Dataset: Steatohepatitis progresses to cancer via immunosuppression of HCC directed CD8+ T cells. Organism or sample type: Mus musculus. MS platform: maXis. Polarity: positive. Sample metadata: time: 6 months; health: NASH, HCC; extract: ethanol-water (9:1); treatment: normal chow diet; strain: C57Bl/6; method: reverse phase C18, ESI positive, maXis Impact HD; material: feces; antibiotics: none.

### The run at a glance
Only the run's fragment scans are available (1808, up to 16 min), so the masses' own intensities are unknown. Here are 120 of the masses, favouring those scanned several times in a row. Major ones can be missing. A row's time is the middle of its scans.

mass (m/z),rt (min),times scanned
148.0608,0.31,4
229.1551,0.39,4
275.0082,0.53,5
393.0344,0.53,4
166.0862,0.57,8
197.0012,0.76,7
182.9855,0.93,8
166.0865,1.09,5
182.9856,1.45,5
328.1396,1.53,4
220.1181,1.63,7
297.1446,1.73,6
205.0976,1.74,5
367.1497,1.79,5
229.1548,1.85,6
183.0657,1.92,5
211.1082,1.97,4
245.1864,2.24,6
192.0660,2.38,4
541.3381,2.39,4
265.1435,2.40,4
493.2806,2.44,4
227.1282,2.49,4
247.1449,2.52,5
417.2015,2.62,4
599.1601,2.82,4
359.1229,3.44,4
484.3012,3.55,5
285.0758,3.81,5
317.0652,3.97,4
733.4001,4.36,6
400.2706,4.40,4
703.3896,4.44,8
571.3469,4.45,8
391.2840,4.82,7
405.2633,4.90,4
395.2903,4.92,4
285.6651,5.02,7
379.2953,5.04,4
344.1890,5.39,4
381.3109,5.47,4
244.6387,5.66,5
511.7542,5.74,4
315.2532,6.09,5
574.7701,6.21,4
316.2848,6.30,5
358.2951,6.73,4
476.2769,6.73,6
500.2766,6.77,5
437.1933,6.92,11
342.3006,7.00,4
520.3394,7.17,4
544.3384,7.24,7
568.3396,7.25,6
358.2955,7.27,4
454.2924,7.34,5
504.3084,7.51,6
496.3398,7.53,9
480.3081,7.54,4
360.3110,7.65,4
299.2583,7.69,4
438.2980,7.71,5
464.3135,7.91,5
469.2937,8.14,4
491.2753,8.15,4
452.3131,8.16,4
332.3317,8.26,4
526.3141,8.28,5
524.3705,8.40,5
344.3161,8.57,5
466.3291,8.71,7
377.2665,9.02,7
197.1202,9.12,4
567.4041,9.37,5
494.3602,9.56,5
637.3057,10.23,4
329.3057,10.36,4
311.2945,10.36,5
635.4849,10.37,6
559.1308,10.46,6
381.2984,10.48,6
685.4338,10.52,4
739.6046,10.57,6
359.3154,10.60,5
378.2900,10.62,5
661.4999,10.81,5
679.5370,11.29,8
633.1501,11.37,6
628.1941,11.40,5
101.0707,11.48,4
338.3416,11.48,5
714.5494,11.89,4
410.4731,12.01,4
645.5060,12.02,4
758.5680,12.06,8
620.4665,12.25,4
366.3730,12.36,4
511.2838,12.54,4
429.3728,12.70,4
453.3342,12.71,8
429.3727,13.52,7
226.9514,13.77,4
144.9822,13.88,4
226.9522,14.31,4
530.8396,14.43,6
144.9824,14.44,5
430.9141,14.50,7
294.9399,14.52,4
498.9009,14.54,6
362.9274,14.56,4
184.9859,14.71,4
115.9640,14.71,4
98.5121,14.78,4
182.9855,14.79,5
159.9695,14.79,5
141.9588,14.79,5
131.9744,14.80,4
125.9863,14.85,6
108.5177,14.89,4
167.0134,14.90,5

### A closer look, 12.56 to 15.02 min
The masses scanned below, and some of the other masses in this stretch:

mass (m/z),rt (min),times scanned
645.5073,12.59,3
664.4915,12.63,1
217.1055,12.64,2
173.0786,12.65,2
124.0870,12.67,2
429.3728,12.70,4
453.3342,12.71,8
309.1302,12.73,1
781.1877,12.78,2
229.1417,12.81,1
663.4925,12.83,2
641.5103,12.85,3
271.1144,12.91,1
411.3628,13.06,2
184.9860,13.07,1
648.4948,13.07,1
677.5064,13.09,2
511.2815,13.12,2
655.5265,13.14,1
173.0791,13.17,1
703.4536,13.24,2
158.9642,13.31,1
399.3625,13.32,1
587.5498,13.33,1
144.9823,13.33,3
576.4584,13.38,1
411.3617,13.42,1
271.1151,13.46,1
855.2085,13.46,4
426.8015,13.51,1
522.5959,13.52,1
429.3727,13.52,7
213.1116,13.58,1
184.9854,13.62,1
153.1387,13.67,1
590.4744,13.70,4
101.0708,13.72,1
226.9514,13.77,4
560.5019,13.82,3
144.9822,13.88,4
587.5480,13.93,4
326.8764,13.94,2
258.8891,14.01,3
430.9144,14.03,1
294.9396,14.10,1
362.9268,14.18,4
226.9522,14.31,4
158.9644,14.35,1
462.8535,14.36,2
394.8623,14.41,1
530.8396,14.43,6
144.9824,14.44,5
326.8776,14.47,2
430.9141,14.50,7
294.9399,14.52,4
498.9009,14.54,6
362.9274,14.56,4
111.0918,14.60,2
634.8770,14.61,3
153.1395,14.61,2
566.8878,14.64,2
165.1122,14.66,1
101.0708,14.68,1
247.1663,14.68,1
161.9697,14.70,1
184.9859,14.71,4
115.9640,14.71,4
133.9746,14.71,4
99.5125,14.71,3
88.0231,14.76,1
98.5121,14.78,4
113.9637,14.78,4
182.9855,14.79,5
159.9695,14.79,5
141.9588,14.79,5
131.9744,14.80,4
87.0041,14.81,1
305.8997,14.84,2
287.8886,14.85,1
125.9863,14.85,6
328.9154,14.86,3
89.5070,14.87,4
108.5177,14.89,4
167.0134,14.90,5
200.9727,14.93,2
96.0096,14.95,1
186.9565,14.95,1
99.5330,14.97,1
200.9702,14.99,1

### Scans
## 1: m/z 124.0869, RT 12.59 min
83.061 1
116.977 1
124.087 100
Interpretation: The ion is C6H10N3+. A better scan would help confirm this.
Fragment ions:
m/z 83.061 C4H7N2+ (C2H3N lost)
m/z 124.087 C6H10N3+ (precursor)

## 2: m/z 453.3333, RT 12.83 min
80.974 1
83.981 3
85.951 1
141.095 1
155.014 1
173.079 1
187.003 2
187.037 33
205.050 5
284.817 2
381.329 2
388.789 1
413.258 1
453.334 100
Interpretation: Ion formula probably C30H45O3+. A better scan would help confirm this.

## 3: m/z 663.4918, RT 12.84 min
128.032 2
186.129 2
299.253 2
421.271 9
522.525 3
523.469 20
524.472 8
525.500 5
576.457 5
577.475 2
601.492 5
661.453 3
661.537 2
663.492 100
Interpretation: Ion C36H72O8P+, likely [M+H]+ of C36H71O8P; structure open. A better scan would help confirm this.
Fragment ions:
m/z 421.271 C21H42O6P+
m/z 523.469 C33H63O4+
m/z 601.492 C35H70O5P+ (CH2O3 lost)
m/z 663.492 C36H72O8P+ (precursor)
Chance of each structure for C36H71O8P [M+H]+:
22% CCCCCCCCCCCCCCC(=O)OCC(COP(=O)(O)OCCC)OC(=O)CCCCCCCCCCCCCC
21% CCCCCCCCCCCCCCCC(=O)OCC(COP(=O)(O)OCCC)OC(=O)CCCCCCCCCCCCC
57% not listed

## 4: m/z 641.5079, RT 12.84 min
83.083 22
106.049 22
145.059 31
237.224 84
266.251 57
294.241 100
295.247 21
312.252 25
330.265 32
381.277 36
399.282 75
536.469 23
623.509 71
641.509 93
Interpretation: Ion C36H69N2O7+, likely [M+H]+ of C36H68N2O7; structure open. Class: Carboxylic acids and derivatives.
Fragment ions:
m/z 106.049 C3H8NO3+
m/z 145.059 C5H9N2O3+
m/z 237.224 C16H29O+
m/z 294.241 C18H32NO2+
m/z 312.252 C18H34NO3+
m/z 330.265 C18H36NO4+
m/z 381.277 C21H37N2O4+
m/z 399.282 C21H39N2O5+
m/z 536.469 C33H62NO4+
m/z 641.509 C36H69N2O7+ (precursor)
Chance of each structure for C36H68N2O7 [M+H]+:
14% Topostin D (D640), CCCCCCCCCCCCCC(CC(=O)NCC(=O)NC(CO)C(=O)O)OC(=O)CCCCCCCCCCCC(C)C
14% CC(C)CCCCCCCCCCCC(=O)OC(CCCCCCCCCCC(C)C)CC(=O)NCC(=O)NC(CO)C(=O)O
4% NAGlySer 15:0/16:0, CCCCCCCCCCCCCCC(=O)OC(CCCCCCCC)CCCCCCC(=O)NCC(=O)NC(CO)C(=O)O
68% not listed

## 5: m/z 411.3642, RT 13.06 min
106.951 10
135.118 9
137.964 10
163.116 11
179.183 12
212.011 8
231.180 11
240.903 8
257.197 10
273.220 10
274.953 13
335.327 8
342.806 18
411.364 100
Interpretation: Ion formula probably C29H47O+. A better scan would help confirm this.

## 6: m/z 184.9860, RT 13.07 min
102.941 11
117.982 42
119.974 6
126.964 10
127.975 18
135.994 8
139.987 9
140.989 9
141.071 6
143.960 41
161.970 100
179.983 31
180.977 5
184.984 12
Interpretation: Likely inorganic or metal-containing ion.

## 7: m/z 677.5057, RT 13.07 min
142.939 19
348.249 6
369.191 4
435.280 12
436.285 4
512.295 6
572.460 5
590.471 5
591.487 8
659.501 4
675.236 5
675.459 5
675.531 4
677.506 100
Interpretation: Ion formula probably C37H70N2NaO7+.

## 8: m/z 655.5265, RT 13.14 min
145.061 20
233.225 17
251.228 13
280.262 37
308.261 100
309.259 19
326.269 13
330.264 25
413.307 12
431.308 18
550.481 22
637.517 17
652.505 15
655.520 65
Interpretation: Ion C37H71N2O7+, likely [M+H]+ of C37H70N2O7; structure open. Class: Carboxylic acids and derivatives.
Fragment ions:
m/z 145.061 C5H9N2O3+
m/z 280.262 C18H34NO+
m/z 308.261 C19H34NO2+
m/z 309.259 C23H33+
m/z 326.269 C19H36NO3+
m/z 330.264 C18H36NO4+
m/z 431.308 C22H43N2O6+
m/z 550.481 C34H64NO4+
m/z 637.517 C37H69N2O6+ (H2O lost)
m/z 655.520 C37H71N2O7+ (precursor)

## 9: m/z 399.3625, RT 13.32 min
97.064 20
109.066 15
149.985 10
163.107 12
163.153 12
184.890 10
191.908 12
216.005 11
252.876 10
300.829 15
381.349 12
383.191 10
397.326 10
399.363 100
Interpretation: Ion formula probably C28H47O+.

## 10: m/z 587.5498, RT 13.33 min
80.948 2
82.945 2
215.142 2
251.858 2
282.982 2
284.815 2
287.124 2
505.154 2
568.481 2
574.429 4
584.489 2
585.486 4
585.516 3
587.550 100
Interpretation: Ion formula probably C36H72N2NaO2+. This ion alone may not settle the call.

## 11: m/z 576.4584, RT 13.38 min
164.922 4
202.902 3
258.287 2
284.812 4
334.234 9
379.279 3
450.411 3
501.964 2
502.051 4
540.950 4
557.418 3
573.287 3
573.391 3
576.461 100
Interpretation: Ion formula probably C33H63NNaO5+. This ion alone may not settle the call.

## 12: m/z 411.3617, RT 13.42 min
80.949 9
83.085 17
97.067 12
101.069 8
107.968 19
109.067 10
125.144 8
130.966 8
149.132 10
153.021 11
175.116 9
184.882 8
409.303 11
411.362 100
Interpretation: The ion is C29H47O+. A better scan would help confirm this.

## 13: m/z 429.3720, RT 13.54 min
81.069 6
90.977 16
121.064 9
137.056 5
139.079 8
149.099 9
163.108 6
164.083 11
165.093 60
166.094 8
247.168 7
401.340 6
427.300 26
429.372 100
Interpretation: The ion is C29H49O2+.

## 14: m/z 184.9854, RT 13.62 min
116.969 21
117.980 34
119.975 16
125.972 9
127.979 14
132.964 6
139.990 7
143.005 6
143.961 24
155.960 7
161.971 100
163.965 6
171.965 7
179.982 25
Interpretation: Likely inorganic or metal-containing ion.

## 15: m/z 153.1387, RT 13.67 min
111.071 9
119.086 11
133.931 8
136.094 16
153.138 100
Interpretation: The ion is C9H17N2+. A better scan would help confirm this.

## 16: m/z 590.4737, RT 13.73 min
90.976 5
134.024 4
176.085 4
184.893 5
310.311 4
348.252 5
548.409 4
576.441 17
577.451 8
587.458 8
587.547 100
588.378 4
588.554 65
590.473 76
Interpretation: Ion formula probably C34H65NNaO5+. This ion alone may not settle the call. Some main peaks are unassigned, so the spectrum may be mixed.

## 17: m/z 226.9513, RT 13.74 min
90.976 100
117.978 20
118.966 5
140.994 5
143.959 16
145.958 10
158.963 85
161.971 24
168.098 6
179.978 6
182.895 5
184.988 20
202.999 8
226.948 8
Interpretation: Likely salt cluster ion.

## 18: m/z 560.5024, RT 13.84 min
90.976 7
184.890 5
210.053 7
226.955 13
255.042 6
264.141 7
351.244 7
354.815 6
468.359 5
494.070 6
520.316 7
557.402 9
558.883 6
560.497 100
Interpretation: Ion formula probably C36H66NO3+. A better scan would help confirm this.

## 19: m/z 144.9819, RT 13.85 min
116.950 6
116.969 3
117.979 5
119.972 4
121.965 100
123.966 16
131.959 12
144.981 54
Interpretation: Likely inorganic or metal-containing ion.

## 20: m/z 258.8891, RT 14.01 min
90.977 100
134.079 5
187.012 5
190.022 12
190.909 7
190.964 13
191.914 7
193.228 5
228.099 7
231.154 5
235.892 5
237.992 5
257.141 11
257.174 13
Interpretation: Likely salt cluster ion: CH5O4Cl2Na3K+. A better scan would help confirm this.

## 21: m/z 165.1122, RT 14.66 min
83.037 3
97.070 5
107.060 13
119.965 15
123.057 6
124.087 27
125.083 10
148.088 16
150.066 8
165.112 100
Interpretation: Ion formula probably C8H13N4+.
Fragment ions:
m/z 107.060 C6H7N2+ (C2H6N2 lost)
m/z 124.087 C6H10N3+ (C2H3N lost)
m/z 125.083 C5H9N4+ (C3H4 lost)
m/z 148.088 C8H10N3+ (NH3 lost)
m/z 165.112 C8H13N4+ (precursor)

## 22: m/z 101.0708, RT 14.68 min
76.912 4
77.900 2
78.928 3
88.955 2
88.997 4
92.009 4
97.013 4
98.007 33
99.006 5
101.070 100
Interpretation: Ion C4H9N2O+, likely [M+H]+ of C4H8N2O; structure open.

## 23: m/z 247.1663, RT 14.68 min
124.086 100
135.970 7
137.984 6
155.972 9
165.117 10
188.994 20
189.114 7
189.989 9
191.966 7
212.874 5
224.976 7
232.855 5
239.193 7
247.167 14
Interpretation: The ion is C12H19N6+. A better scan would help confirm this.
Fragment ions:
m/z 124.086 C6H10N3+
m/z 189.114 C10H13N4+ (C2H6N2 lost)
m/z 247.167 C12H19N6+ (precursor)

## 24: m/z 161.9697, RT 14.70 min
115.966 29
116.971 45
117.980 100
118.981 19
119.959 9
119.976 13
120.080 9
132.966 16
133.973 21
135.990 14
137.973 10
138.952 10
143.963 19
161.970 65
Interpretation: Likely inorganic or metal-containing ion.

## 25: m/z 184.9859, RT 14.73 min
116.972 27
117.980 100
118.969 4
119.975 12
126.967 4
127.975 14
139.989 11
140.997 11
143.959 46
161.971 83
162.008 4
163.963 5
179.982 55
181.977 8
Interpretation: Likely inorganic or metal-containing ion.

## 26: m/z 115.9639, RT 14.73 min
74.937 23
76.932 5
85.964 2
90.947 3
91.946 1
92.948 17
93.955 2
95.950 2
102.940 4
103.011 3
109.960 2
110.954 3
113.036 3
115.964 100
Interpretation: Likely inorganic or metal-containing ion.

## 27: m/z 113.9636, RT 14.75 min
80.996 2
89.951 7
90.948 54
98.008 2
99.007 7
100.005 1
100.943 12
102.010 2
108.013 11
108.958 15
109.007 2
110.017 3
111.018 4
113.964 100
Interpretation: Likely inorganic or metal-containing ion.

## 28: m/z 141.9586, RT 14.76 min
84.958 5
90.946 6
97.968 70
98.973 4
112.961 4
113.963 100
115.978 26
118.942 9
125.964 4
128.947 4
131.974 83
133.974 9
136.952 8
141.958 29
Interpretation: Likely inorganic or metal-containing ion.

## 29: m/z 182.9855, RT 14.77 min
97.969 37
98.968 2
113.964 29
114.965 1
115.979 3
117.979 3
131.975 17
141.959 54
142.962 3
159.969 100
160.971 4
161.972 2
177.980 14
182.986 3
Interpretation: Likely inorganic or metal-containing ion.

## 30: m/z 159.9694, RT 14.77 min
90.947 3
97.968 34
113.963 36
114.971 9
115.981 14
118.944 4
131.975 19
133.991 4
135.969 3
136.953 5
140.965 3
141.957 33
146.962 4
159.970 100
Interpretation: Likely inorganic or metal-containing ion.

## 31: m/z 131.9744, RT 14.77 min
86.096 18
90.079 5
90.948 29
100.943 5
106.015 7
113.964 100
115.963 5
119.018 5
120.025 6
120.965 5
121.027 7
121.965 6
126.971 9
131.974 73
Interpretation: Likely inorganic or metal-containing ion.

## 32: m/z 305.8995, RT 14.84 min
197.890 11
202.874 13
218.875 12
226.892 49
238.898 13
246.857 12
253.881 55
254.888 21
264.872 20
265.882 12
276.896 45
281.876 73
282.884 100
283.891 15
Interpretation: Likely inorganic or metal-containing ion. A better scan would help confirm this.

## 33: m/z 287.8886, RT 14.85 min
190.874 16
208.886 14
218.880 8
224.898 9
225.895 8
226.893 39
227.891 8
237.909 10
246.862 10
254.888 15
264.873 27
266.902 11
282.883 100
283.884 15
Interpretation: Likely inorganic or metal-containing ion.

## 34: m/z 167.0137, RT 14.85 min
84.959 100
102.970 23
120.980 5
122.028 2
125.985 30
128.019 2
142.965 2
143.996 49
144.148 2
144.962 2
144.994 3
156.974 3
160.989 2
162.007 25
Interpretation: Likely manganese adduct ion: MnC6H10NO+.

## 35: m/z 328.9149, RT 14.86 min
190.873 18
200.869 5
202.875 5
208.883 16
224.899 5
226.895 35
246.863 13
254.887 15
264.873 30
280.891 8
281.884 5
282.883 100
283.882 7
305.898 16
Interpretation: Likely inorganic or metal-containing ion.

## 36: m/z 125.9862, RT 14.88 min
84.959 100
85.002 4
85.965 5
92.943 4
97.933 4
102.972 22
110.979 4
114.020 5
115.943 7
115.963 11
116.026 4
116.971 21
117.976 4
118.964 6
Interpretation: Likely inorganic or metal-containing ion.

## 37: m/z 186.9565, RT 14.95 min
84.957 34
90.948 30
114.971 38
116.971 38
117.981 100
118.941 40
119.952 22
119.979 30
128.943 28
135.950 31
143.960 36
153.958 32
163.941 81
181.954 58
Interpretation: Likely inorganic or metal-containing ion.

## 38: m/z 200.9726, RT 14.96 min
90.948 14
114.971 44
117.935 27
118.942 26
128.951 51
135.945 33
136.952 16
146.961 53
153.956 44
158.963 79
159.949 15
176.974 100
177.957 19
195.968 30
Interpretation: Likely inorganic or metal-containing ion.

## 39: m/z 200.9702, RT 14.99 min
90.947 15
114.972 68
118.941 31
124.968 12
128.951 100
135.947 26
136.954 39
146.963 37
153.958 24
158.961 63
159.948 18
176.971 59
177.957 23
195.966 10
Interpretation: Likely inorganic or metal-containing ion.

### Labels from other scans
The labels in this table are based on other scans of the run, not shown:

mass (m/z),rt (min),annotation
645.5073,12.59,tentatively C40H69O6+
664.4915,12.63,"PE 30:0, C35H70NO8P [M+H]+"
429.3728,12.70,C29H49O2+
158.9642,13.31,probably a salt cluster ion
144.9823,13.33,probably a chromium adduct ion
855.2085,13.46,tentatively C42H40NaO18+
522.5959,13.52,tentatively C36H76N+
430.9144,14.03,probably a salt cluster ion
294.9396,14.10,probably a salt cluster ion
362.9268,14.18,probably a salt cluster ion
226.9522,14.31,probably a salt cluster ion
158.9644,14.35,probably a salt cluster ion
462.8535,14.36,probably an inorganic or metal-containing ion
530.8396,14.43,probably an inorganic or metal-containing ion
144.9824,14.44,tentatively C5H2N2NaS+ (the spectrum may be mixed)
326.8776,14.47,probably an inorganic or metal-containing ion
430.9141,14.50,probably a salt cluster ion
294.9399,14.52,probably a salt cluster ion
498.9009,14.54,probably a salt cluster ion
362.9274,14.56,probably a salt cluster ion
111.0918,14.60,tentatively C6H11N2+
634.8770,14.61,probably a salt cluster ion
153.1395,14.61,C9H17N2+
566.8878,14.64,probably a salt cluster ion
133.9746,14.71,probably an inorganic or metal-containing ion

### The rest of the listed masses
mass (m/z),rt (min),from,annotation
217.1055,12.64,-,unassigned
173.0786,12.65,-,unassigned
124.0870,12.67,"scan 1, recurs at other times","probably C6H10N3+ (perhaps background, or a peak's tail)"
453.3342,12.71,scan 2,tentatively C30H45O3+
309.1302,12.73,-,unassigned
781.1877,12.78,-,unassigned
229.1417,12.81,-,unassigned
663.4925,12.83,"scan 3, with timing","probably C36H71O8P [M+H]+, though it may just be [M+Na]+ of the molecule that gives 641.5103 (C36H68N2O7)"
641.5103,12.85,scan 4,probably C36H68N2O7 [M+H]+
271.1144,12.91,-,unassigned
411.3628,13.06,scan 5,tentatively C29H47O+
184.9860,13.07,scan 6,probably an inorganic or metal-containing ion
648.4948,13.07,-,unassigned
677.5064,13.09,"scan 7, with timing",probably [M+Na]+ of the molecule that gives 655.5265 (C37H70N2O7)
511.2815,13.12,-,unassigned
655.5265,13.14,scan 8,probably C37H70N2O7 [M+H]+
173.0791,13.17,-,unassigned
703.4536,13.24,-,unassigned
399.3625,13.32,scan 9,tentatively C28H47O+
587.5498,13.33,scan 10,tentatively C36H72N2NaO2+
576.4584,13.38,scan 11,tentatively C33H63NNaO5+
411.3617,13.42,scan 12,probably C29H47O+
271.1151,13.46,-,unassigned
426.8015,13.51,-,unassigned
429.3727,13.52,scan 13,probably C29H49O2+
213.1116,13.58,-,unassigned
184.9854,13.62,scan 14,probably an inorganic or metal-containing ion
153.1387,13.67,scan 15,probably C9H17N2+
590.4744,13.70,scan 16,tentatively C34H65NNaO5+ (the spectrum may be mixed)
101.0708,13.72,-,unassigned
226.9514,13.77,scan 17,probably a salt cluster ion
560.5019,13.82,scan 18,tentatively C36H66NO3+
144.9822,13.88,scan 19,probably an inorganic or metal-containing ion
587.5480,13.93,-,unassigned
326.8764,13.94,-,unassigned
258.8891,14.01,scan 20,probably a salt cluster ion
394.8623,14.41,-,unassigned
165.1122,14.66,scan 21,tentatively C8H13N4+
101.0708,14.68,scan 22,probably C4H8N2O [M+H]+
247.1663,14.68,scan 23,probably C12H19N6+
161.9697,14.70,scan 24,probably an inorganic or metal-containing ion
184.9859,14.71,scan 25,probably an inorganic or metal-containing ion
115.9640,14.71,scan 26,probably an inorganic or metal-containing ion
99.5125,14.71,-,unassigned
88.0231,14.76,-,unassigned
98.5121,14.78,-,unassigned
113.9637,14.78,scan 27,probably an inorganic or metal-containing ion
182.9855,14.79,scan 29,probably an inorganic or metal-containing ion
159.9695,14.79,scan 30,probably an inorganic or metal-containing ion
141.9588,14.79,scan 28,probably an inorganic or metal-containing ion
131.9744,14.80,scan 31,probably an inorganic or metal-containing ion
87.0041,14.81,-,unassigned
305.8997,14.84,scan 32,probably an inorganic or metal-containing ion
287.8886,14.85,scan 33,probably an inorganic or metal-containing ion
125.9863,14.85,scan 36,probably an inorganic or metal-containing ion
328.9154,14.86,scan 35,probably an inorganic or metal-containing ion
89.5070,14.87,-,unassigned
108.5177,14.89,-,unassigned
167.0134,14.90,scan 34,probably a manganese adduct ion
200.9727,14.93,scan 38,probably an inorganic or metal-containing ion
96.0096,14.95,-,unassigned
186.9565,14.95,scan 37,probably an inorganic or metal-containing ion
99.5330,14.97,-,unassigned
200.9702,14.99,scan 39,probably an inorganic or metal-containing ion

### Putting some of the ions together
- At 13.14 min, 2 masses probably come from one molecule, C37H70N2O7: 655.5265 [M+H]+ and 677.5064 [M+Na]+.